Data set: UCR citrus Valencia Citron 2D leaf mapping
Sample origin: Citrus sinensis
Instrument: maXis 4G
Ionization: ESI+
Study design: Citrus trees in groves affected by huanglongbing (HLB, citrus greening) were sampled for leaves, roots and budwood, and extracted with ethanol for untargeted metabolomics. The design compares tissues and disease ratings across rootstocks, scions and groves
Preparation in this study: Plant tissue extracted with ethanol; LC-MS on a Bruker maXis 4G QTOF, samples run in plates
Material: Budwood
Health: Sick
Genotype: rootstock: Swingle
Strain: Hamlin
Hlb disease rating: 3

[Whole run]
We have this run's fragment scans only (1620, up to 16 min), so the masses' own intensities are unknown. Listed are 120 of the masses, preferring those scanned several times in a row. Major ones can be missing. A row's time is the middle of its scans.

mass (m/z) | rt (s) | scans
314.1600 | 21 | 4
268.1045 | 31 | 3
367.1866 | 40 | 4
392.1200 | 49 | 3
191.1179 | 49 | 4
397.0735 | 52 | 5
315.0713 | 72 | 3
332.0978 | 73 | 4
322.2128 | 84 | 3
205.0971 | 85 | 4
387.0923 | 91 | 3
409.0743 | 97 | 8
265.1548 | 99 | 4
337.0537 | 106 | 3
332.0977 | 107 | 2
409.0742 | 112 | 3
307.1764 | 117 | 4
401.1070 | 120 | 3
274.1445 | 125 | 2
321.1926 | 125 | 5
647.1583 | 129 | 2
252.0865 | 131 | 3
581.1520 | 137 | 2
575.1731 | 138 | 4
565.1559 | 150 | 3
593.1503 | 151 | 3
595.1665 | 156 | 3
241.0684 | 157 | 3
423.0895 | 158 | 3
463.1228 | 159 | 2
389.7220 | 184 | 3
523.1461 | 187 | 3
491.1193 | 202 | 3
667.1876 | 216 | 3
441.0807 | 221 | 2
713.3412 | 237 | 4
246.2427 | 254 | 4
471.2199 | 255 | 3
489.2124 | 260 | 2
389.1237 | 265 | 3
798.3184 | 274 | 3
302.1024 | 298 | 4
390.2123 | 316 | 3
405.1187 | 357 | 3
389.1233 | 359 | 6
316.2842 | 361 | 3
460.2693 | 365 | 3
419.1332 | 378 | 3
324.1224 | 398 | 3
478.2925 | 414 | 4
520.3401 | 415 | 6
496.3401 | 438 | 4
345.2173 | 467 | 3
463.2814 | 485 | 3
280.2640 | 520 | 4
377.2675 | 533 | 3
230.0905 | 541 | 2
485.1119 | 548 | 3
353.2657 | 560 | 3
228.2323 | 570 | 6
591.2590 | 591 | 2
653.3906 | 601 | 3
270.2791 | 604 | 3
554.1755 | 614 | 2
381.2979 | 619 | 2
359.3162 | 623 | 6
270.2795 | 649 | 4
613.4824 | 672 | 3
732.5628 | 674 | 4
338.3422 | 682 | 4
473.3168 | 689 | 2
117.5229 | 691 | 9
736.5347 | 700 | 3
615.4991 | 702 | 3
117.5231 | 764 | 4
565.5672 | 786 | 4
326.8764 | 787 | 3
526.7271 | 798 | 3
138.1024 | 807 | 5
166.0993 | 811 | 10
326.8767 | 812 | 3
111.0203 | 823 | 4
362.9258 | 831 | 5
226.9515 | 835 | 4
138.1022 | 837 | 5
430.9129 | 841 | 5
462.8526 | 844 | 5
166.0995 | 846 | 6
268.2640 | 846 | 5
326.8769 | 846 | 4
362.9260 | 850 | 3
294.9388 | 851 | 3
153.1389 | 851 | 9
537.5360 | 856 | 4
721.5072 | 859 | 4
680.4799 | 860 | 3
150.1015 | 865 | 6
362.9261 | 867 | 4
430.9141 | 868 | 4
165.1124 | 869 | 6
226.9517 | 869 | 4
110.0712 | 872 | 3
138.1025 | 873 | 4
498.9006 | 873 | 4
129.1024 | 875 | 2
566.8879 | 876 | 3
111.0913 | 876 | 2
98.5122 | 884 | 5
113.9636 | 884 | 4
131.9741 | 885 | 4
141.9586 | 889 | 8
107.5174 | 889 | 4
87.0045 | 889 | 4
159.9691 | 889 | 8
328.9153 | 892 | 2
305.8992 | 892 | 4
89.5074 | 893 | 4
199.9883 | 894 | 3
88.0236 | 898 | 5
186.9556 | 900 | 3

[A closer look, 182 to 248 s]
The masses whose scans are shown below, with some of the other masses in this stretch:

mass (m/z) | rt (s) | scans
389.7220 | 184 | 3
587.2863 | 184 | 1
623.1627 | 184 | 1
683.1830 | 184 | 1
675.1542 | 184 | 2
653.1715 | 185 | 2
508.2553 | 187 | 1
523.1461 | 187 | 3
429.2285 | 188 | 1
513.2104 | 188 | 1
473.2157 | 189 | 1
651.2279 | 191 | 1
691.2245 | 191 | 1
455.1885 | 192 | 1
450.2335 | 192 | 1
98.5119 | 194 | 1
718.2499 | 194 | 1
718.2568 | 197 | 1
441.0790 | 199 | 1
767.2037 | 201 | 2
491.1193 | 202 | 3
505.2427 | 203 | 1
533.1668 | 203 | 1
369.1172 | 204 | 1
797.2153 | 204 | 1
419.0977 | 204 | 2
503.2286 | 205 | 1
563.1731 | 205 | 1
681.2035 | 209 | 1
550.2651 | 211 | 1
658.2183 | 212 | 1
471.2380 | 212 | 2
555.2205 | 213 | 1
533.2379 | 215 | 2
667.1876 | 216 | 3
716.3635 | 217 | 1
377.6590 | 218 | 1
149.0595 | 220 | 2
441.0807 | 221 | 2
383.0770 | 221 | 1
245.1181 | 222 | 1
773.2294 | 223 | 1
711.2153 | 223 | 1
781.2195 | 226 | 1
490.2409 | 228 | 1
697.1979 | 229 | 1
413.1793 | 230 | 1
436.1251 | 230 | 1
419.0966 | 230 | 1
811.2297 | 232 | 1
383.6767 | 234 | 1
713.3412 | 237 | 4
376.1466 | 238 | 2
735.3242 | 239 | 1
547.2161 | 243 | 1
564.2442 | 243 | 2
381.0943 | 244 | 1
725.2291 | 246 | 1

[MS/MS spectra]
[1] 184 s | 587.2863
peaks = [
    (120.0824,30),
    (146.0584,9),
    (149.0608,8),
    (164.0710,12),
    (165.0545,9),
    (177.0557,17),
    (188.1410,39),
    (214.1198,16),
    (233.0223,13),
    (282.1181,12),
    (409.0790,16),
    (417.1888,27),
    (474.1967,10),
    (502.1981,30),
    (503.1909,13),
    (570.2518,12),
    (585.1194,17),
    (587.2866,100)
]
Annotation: C33H39N4O6+; most likely C33H38N4O6 as [M+H]+. No structure assigned. This scan alone may not settle the call. Estimated probability 0.72.
Peak assignments: 587.2866 C33H39N4O6+ precursor; 503.1909 C27H27N4O6+; 502.1981 C28H28N3O6+; 214.1198 C9H16N3O3+; 177.0557 C10H9O3+; 165.0545 C9H9O3+; 164.0710 C9H10NO2+; 149.0608 C9H9O2+

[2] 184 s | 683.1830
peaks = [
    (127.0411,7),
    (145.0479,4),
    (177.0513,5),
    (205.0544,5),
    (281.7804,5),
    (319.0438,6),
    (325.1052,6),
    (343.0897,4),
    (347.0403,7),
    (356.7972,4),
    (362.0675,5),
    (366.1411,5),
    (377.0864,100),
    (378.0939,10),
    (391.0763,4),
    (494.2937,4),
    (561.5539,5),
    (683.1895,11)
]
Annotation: C30H35O18+; most likely C30H34O18 as [M+H]+. No structure assigned. Estimated probability 0.76.
Peak assignments: 683.1895 C30H35O18+ precursor; 377.0864 C18H17O9+; 347.0403 C16H11O9+; 325.1052 C19H17O5+; 319.0438 C15H11O8+

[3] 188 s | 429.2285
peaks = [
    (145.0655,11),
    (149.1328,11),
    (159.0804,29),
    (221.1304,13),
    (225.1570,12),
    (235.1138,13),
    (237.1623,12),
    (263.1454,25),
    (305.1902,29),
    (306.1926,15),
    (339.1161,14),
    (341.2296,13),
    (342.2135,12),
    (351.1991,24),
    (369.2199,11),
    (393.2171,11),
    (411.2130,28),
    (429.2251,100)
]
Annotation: Best ion formula, uncertain: C25H33O6+. This scan alone may not settle the call.

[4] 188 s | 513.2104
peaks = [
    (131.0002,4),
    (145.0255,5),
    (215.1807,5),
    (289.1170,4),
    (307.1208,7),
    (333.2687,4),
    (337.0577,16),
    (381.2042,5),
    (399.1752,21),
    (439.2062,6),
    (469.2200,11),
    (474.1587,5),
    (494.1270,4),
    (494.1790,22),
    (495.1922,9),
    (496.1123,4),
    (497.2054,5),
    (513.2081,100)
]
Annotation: Best ion formula, uncertain: C26H34NaO9+. This scan alone may not settle the call. Estimated probability 0.82.
Peak assignments: 513.2081 C26H34NaO9+ precursor; 469.2200 C25H34NaO7+; 439.2062 C24H32NaO6+; 399.1752 C21H28NaO6+; 337.0577 C15H13O9+; 215.1807 C16H23+; 145.0255 C7H6NaO2+

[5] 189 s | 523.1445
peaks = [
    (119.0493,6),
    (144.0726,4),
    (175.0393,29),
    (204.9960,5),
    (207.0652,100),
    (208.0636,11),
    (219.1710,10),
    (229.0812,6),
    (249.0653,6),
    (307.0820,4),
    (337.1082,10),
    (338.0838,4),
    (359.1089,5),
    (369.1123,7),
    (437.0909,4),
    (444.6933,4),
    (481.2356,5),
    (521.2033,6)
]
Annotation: Best ion formula, uncertain: C24H27O13+. Estimated probability 0.69.
Peak assignments: 337.1082 C20H17O5+; 207.0652 C11H11O4+; 175.0393 C10H7O3+; 119.0493 C8H7O+

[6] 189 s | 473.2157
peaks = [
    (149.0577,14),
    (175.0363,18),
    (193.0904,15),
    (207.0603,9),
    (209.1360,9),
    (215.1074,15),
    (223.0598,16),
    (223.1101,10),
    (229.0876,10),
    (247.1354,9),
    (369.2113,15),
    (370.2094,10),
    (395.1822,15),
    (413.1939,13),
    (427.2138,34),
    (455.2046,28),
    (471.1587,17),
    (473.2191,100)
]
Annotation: Best ion formula, uncertain: C26H33O8+. This scan alone may not settle the call.

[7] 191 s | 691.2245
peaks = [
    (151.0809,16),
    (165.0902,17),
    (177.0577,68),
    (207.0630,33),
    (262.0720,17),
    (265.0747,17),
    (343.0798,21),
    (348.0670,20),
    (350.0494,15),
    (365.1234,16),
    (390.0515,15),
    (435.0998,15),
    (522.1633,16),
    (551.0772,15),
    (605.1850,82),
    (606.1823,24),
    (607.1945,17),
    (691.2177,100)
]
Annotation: Best ion formula, uncertain: C31H40NaO16+. This scan alone may not settle the call. Estimated probability 0.80.
Peak assignments: 691.2177 C31H40NaO16+ precursor; 607.1945 C27H36NaO14+; 207.0630 C9H12NaO4+; 165.0902 C10H13O2+

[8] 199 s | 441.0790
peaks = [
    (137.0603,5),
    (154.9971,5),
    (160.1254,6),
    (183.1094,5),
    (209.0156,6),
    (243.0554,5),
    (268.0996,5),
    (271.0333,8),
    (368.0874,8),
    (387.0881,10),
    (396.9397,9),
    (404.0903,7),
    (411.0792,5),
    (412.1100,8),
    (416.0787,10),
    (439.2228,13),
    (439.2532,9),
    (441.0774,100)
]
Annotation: Composition C20H18NaO10+; not identified further. Another ion of the same compound would help confirm this.

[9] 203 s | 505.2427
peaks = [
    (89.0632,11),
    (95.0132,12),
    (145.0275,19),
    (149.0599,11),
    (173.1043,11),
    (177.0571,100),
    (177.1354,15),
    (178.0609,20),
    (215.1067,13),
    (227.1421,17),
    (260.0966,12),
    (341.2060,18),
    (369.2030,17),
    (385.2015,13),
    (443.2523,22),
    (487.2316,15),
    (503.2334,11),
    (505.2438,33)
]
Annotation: Best ion formula, uncertain: C27H37O9+. This scan alone may not settle the call. Much of the strong signal is not assigned to this ion.

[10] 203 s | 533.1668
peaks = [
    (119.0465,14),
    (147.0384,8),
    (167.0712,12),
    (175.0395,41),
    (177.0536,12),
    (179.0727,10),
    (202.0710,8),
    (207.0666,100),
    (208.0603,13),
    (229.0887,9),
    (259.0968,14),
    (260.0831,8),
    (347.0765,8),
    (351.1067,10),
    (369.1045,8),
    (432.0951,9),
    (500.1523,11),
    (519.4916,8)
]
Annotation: Best ion formula, uncertain: C26H29O12+. Estimated probability 0.82.
Peak assignments: 369.1045 C13H21O12+; 351.1067 C17H19O8+; 347.0765 C17H15O8+; 259.0968 C15H15O4+; 207.0666 C11H11O4+; 177.0536 C10H9O3+; 175.0395 C10H7O3+; 167.0712 C9H11O3+

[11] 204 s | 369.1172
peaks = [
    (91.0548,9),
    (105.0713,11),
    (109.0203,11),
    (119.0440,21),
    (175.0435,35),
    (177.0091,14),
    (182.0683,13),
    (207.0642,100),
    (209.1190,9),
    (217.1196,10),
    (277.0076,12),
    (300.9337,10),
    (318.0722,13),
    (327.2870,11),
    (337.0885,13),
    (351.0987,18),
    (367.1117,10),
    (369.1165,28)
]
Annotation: Composition C17H21O9+; not identified further. This scan alone may not settle the call.

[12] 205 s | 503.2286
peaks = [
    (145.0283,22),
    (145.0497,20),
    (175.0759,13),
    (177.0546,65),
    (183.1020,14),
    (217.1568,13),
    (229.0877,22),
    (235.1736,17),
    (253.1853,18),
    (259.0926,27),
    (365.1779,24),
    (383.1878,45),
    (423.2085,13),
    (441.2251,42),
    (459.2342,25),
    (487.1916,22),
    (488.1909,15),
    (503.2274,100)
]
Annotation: Best ion formula, uncertain: C27H35O9+. This scan alone may not settle the call. Estimated probability 0.78.
Chance of each structure for C27H34O9 [M+H]+: Isocyclocalamin, COC(=O)CC1OC(C)(C)C2C(O)C(=O)C3(C)C(CCC4(C)C(c5ccoc5)OC(=O)C5OC543)C12C, p=0.08; Cyclocalamin, COC(=O)CC1OC(C)(C)C2C(=O)C(O)C3(C)C(CCC4(C)C(c5ccoc5)OC(=O)C5OC543)C12C, p=0.08; COC(=O)CC1OC(C)(C)C2CC(=O)C3(C)C(C(O)CC4(C)C(c5ccoc5)OC(=O)C5OC543)C12C, p=0.03; none of these, p=0.81
Peak assignments: 503.2274 C27H35O9+ precursor; 459.2342 C26H35O7+; 441.2251 C26H33O6+; 383.1878 C23H27O5+; 229.0877 C14H13O3+; 217.1568 C15H21O+; 183.1020 C10H15O3+; 177.0546 C10H9O3+; 175.0759 C11H11O2+; 145.0497 C6H9O4+; 145.0283 C9H5O2+

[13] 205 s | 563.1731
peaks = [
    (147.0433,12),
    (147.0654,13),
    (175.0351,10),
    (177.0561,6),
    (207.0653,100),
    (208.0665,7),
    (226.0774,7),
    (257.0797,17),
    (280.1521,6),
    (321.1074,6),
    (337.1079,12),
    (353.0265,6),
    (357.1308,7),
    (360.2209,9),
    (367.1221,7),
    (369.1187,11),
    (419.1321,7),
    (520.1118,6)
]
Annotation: Best ion formula, uncertain: C27H31O13+. Estimated probability 0.81.
Peak assignments: 419.1321 C21H23O9+; 369.1187 C17H21O9+; 367.1221 C14H23O11+; 357.1308 C20H21O6+; 337.1079 C20H17O5+; 257.0797 C15H13O4+; 207.0653 C11H11O4+; 177.0561 C10H9O3+; 147.0654 C6H11O4+; 147.0433 C9H7O2+

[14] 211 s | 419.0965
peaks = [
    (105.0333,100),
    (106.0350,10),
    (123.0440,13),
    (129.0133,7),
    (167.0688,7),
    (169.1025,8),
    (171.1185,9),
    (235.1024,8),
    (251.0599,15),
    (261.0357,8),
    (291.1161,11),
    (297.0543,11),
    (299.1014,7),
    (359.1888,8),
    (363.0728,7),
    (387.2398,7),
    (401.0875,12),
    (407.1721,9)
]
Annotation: Best ion formula, uncertain: C20H19O10+. This scan alone may not settle the call. Estimated probability 0.79.
Peak assignments: 401.0875 C20H17O9+; 363.0728 C17H15O9+; 169.1025 C13H13+; 167.0688 C9H11O3+; 123.0440 C7H7O2+; 105.0333 C7H5O+

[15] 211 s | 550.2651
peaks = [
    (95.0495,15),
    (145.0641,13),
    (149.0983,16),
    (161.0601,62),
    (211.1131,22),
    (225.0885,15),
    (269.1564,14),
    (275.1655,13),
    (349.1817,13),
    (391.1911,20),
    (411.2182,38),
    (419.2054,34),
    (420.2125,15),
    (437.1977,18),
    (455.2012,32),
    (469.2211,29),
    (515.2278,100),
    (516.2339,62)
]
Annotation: Best ion formula, uncertain: C28H40NO10+. Another ion of the same compound would help confirm this. Estimated probability 0.66.
Peak assignments: 515.2278 C28H35O9+; 469.2211 C27H33O7+; 437.1977 C26H29O6+; 419.2054 C23H31O7+; 411.2182 C25H31O5+; 391.1911 C25H27O4+; 275.1655 C17H23O3+; 211.1131 C15H15O+; 161.0601 C10H9O2+; 145.0641 C10H9O+; 95.0495 C6H7O+

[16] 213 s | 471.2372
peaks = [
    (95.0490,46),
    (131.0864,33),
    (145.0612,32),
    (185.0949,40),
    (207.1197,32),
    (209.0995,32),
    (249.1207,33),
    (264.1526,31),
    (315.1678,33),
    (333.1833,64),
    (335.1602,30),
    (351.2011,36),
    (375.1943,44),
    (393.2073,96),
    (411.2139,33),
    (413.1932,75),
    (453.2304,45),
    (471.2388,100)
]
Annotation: Best ion formula, uncertain: C27H35O7+. Estimated probability 0.86.
Chance of each structure for C27H34O7 [M+H]+: 14-Deoxyxyloccensin K, COC(=O)CC1C(C)(C)C2OC34CC2C(=O)C1(C)C3CCC1(C)C(c2ccoc2)OC(=O)CC14, p=0.06; COC(=O)CC1C(C)(C)C(O)C2CC3C4=CC(=O)OC(c5ccoc5)C4(C)CCC3C1(C)C2=O, p=0.05; none of these, p=0.89
Peak assignments: 471.2388 C27H35O7+ precursor; 453.2304 C27H33O6+; 413.1932 C24H29O6+; 411.2139 C25H31O5+; 393.2073 C25H29O4+; 375.1943 C25H27O3+; 333.1833 C23H25O2+; 185.0949 C13H13O+; 131.0864 C10H11+; 95.0490 C6H7O+

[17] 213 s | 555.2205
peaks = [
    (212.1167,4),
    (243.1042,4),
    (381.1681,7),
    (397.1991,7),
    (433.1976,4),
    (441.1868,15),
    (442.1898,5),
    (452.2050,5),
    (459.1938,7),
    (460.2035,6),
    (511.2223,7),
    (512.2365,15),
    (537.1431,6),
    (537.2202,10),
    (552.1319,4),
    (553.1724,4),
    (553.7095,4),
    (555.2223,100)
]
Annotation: Best ion formula, uncertain: C28H36NaO10+.

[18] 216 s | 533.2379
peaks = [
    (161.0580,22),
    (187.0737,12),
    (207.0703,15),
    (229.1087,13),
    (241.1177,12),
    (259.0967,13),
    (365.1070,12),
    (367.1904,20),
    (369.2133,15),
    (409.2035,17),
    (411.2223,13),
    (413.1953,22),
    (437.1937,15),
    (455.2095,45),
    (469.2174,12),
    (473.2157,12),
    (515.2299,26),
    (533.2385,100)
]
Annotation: Best ion formula, uncertain: C28H37O10+. Estimated probability 0.81. Class: Steroids and steroid derivatives.
Chance of each structure for C28H36O10 [M+H]+: Nomilinic acid, CC(=O)OC(CC(=O)O)C1(C)C(C(C)(C)O)CC(=O)C2(C)C1CCC1(C)C(c3ccoc3)OC(=O)C3OC312, p=0.44; CC(=O)OC1CC(=O)OC(C)(C)C2CC(=O)C3(C)C(CCC(C)(C(O)c4ccoc4)C34OC4C(=O)O)C12C, p=0.04; none of these, p=0.52
Peak assignments: 533.2385 C28H37O10+ precursor; 515.2299 C28H35O9+; 473.2157 C26H33O8+; 455.2095 C26H31O7+; 437.1937 C26H29O6+; 413.1953 C24H29O6+; 367.1904 C23H27O4+; 259.0967 C15H15O4+; 229.1087 C11H17O5+; 187.0737 C12H11O2+

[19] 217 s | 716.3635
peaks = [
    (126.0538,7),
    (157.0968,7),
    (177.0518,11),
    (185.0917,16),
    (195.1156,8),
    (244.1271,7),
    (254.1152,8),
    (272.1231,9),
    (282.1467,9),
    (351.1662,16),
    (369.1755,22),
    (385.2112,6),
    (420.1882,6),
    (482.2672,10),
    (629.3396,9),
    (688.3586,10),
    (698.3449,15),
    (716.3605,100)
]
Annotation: No confident formula. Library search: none.

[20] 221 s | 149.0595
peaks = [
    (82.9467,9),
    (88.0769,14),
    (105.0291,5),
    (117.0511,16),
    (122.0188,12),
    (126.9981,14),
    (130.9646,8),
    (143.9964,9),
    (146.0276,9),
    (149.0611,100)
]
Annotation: Best ion formula, uncertain: C9H9O2+.

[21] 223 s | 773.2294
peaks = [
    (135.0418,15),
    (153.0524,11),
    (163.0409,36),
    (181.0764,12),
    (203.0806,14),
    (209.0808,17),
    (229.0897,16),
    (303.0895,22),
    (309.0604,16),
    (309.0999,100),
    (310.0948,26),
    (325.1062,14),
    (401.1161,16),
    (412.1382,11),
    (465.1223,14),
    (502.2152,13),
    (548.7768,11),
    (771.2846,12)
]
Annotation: Composition C37H41O18+; not identified further. This scan alone may not settle the call.

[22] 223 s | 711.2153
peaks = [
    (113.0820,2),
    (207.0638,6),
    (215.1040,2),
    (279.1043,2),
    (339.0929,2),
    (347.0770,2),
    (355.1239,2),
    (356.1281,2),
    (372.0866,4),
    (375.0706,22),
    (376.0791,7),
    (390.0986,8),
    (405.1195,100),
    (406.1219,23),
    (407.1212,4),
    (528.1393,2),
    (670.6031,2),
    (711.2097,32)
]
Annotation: C32H39O18+; most likely C32H38O18 as [M+H]+. No structure assigned. Estimated probability 0.84.
Peak assignments: 711.2097 C32H39O18+ precursor; 405.1195 C20H21O9+; 375.0706 C18H15O9+; 207.0638 C11H11O4+

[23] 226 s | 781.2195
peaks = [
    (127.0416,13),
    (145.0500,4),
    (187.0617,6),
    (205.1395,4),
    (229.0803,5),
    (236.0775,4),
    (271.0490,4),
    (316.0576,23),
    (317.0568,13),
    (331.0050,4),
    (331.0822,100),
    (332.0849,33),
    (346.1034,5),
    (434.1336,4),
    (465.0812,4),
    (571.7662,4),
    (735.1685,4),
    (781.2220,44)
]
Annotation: Best ion formula, uncertain: C35H41O20+. Estimated probability 0.82.
Peak assignments: 781.2220 C35H41O20+ precursor; 331.0822 C17H15O7+; 187.0617 C8H11O5+

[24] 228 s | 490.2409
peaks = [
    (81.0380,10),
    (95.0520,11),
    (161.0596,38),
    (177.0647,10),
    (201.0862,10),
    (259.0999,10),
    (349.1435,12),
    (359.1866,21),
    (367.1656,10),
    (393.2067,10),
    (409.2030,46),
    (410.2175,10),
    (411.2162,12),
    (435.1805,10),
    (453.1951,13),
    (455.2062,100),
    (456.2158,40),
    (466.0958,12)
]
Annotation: Tentatively Obacunoic acid, CC(C)(O)C1CC(=O)C2(C)C(CCC3(C)C(c4ccoc4)OC(=O)C4OC432)C1(C)C=CC(=O)O (C26H32O8, [M+NH4]+). This scan alone may not settle the call. Estimated probability 0.62.
Chance of each structure for C26H32O8 [M+NH4]+: Obacunoic acid, CC(C)(O)C1CC(=O)C2(C)C(CCC3(C)C(c4ccoc4)OC(=O)C4OC432)C1(C)C=CC(=O)O, p=0.62; none of these, p=0.38
Peak assignments: 455.2062 C26H31O7+; 411.2162 C25H31O5+; 410.2175 C21H32NO7+; 409.2030 C25H29O5+; 393.2067 C25H29O4+; 359.1866 C21H27O5+; 161.0596 C10H9O2+

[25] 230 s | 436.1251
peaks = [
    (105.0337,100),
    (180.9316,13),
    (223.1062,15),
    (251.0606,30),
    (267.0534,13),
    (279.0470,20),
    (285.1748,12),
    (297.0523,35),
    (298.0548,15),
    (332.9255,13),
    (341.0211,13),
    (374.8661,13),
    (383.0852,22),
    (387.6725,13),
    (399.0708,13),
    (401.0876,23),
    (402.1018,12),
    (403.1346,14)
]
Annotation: Composition C20H22NO10+; not identified further. This scan alone may not settle the call. Much of the strong signal is not assigned to this ion.

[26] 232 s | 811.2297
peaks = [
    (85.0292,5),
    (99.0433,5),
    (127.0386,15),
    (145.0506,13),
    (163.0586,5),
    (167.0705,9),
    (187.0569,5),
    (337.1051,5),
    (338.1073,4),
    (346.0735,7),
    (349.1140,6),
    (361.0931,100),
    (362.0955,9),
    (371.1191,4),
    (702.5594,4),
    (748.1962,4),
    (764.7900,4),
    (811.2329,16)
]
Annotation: Best ion formula, uncertain: C36H43O21+. Estimated probability 0.60.
Peak assignments: 811.2329 C36H43O21+ precursor; 361.0931 C18H17O8+; 349.1140 C14H21O10+; 337.1051 C20H17O5+; 167.0705 C9H11O3+; 145.0506 C6H9O4+; 127.0386 C6H7O3+; 99.0433 C5H7O2+; 85.0292 C4H5O2+

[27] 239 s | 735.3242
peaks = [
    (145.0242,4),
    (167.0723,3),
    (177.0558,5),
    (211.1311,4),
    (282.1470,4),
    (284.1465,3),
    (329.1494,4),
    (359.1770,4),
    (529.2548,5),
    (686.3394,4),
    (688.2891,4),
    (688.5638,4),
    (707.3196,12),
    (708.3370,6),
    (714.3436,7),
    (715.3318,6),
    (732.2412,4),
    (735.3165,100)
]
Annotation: C37H44N8NaO7+; most likely C37H44N8O7 as [M+Na]+. No structure assigned. This scan alone may not settle the call. Estimated probability 0.74.
Peak assignments: 735.3165 C37H44N8NaO7+ precursor; 688.2891 C36H39N7NaO6+; 177.0558 C10H9O3+

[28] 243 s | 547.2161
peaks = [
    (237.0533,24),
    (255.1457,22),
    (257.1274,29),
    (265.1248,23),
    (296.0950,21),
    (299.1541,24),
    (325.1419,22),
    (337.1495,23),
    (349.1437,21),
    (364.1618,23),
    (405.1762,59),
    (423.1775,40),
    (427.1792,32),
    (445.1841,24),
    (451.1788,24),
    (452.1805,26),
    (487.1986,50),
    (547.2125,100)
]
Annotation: Best ion formula, uncertain: C28H35O11+. Estimated probability 0.62.
Peak assignments: 547.2125 C28H35O11+ precursor; 487.1986 C26H31O9+; 451.1788 C26H27O7+; 445.1841 C24H29O8+; 427.1792 C24H27O7+; 423.1775 C25H27O6+; 405.1762 C18H29O10+; 349.1437 C22H21O4+; 337.1495 C14H25O9+; 325.1419 C20H21O4+; 265.1248 C18H17O2+; 255.1457 C10H23O7+; 237.0533 C15H9O3+

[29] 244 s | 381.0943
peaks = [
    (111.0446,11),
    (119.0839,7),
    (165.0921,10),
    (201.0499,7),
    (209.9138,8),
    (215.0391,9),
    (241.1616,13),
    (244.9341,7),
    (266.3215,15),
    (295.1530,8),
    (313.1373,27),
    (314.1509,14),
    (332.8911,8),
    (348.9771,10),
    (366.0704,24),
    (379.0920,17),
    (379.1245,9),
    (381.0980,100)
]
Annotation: Best ion formula, uncertain: C19H18NaO7+. This scan alone may not settle the call.

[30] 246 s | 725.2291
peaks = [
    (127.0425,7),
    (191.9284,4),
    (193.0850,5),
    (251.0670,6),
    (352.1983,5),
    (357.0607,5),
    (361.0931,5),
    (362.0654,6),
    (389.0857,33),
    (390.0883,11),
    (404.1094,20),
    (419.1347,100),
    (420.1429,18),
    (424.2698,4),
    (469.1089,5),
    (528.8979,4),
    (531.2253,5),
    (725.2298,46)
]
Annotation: C33H41O18+; most likely C33H40O18 as [M+H]+. No structure assigned. Estimated probability 0.82.
Chance of each structure for C33H40O18 [M+H]+: Natsudaidain 3-(4-O-3-hydroxy-3-methylglutaroylglucoside), COc1ccc(-c2oc3c(OC)c(OC)c(OC)c(OC)c3c(=O)c2OC2OC(CO)C(OC(=O)CC(C)(O)CC(=O)O)C(O)C2O)cc1OC, p=0.23; COc1ccc(-c2oc3c(OC)c(OC)c(OC)c(OC)c3c(=O)c2OC2OC(COC(=O)CC(C)(O)CC(=O)O)C(O)C(O)C2O)cc1OC, p=0.16; none of these, p=0.61
Peak assignments: 725.2298 C33H41O18+ precursor; 469.1089 C24H21O10+; 419.1347 C21H23O9+; 389.0857 C19H17O9+; 361.0931 C18H17O8+; 357.0607 C18H13O8+; 193.0850 C11H13O3+

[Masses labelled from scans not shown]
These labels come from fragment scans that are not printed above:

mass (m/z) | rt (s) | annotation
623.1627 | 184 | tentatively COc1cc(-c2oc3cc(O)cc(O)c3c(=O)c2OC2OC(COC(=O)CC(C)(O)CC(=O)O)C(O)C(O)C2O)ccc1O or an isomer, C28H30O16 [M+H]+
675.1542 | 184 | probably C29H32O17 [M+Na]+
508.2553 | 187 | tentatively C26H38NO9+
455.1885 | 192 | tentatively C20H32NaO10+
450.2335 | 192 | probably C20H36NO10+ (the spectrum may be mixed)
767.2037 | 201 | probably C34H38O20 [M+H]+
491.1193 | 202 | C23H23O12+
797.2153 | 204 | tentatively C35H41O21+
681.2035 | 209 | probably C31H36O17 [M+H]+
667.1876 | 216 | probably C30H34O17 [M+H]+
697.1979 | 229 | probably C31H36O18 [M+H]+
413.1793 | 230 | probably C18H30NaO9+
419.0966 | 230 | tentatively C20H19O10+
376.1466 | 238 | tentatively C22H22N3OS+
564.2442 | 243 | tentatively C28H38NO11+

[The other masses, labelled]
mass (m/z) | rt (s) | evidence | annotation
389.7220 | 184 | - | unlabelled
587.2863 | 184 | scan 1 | probably C33H38N4O6 [M+H]+
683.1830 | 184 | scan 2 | probably C30H34O18 [M+H]+
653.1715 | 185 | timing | probably [M+H]+ of the molecule that gives 675.1542 (C29H32O17)
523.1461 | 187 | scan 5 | tentatively C24H27O13+
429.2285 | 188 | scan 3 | tentatively C25H33O6+
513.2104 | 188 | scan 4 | tentatively C26H34NaO9+
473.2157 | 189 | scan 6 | tentatively C26H33O8+
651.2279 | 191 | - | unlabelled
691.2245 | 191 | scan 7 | tentatively C31H40NaO16+
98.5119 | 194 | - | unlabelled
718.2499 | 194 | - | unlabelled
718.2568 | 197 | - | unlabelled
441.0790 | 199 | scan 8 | probably C20H18NaO10+
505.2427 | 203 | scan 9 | tentatively C27H37O9+ (the spectrum may be mixed)
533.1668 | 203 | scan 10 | tentatively C26H29O12+
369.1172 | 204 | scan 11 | probably C17H21O9+
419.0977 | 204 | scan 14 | tentatively C20H19O10+
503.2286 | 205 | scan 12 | tentatively C27H35O9+
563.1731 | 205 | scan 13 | tentatively C27H31O13+
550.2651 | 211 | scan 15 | tentatively C28H40NO10+
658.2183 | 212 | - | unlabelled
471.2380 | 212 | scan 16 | tentatively C27H35O7+
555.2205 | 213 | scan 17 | tentatively C28H36NaO10+
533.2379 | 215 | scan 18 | tentatively C28H37O10+
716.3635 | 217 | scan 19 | unlabelled
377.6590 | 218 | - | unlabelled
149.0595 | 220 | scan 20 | tentatively C9H9O2+
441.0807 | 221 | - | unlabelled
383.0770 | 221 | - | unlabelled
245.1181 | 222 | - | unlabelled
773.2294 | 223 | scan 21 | probably C37H41O18+
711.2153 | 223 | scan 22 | probably C32H38O18 [M+H]+
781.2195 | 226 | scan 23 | tentatively C35H41O20+
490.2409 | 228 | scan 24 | tentatively Obacunoic acid, C26H32O8 [M+NH4]+
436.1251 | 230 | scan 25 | probably C20H22NO10+ (the spectrum may be mixed)
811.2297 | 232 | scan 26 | tentatively C36H43O21+
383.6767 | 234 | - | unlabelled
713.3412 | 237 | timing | probably [M+H]+ of the molecule that gives 735.3242 (C37H44N8O7)
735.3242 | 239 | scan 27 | probably C37H44N8O7 [M+Na]+
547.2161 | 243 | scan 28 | tentatively C28H35O11+
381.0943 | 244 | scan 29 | tentatively C19H18NaO7+
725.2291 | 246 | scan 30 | probably C33H40O18 [M+H]+

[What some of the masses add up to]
- At 184 s, 2 masses probably come from one molecule, C29H32O17: 675.1542 [M+Na]+ and 653.1715 [M+H]+.
- At 239 s, 2 masses probably come from one molecule, C37H44N8O7: 735.3242 [M+Na]+ and 713.3412 [M+H]+.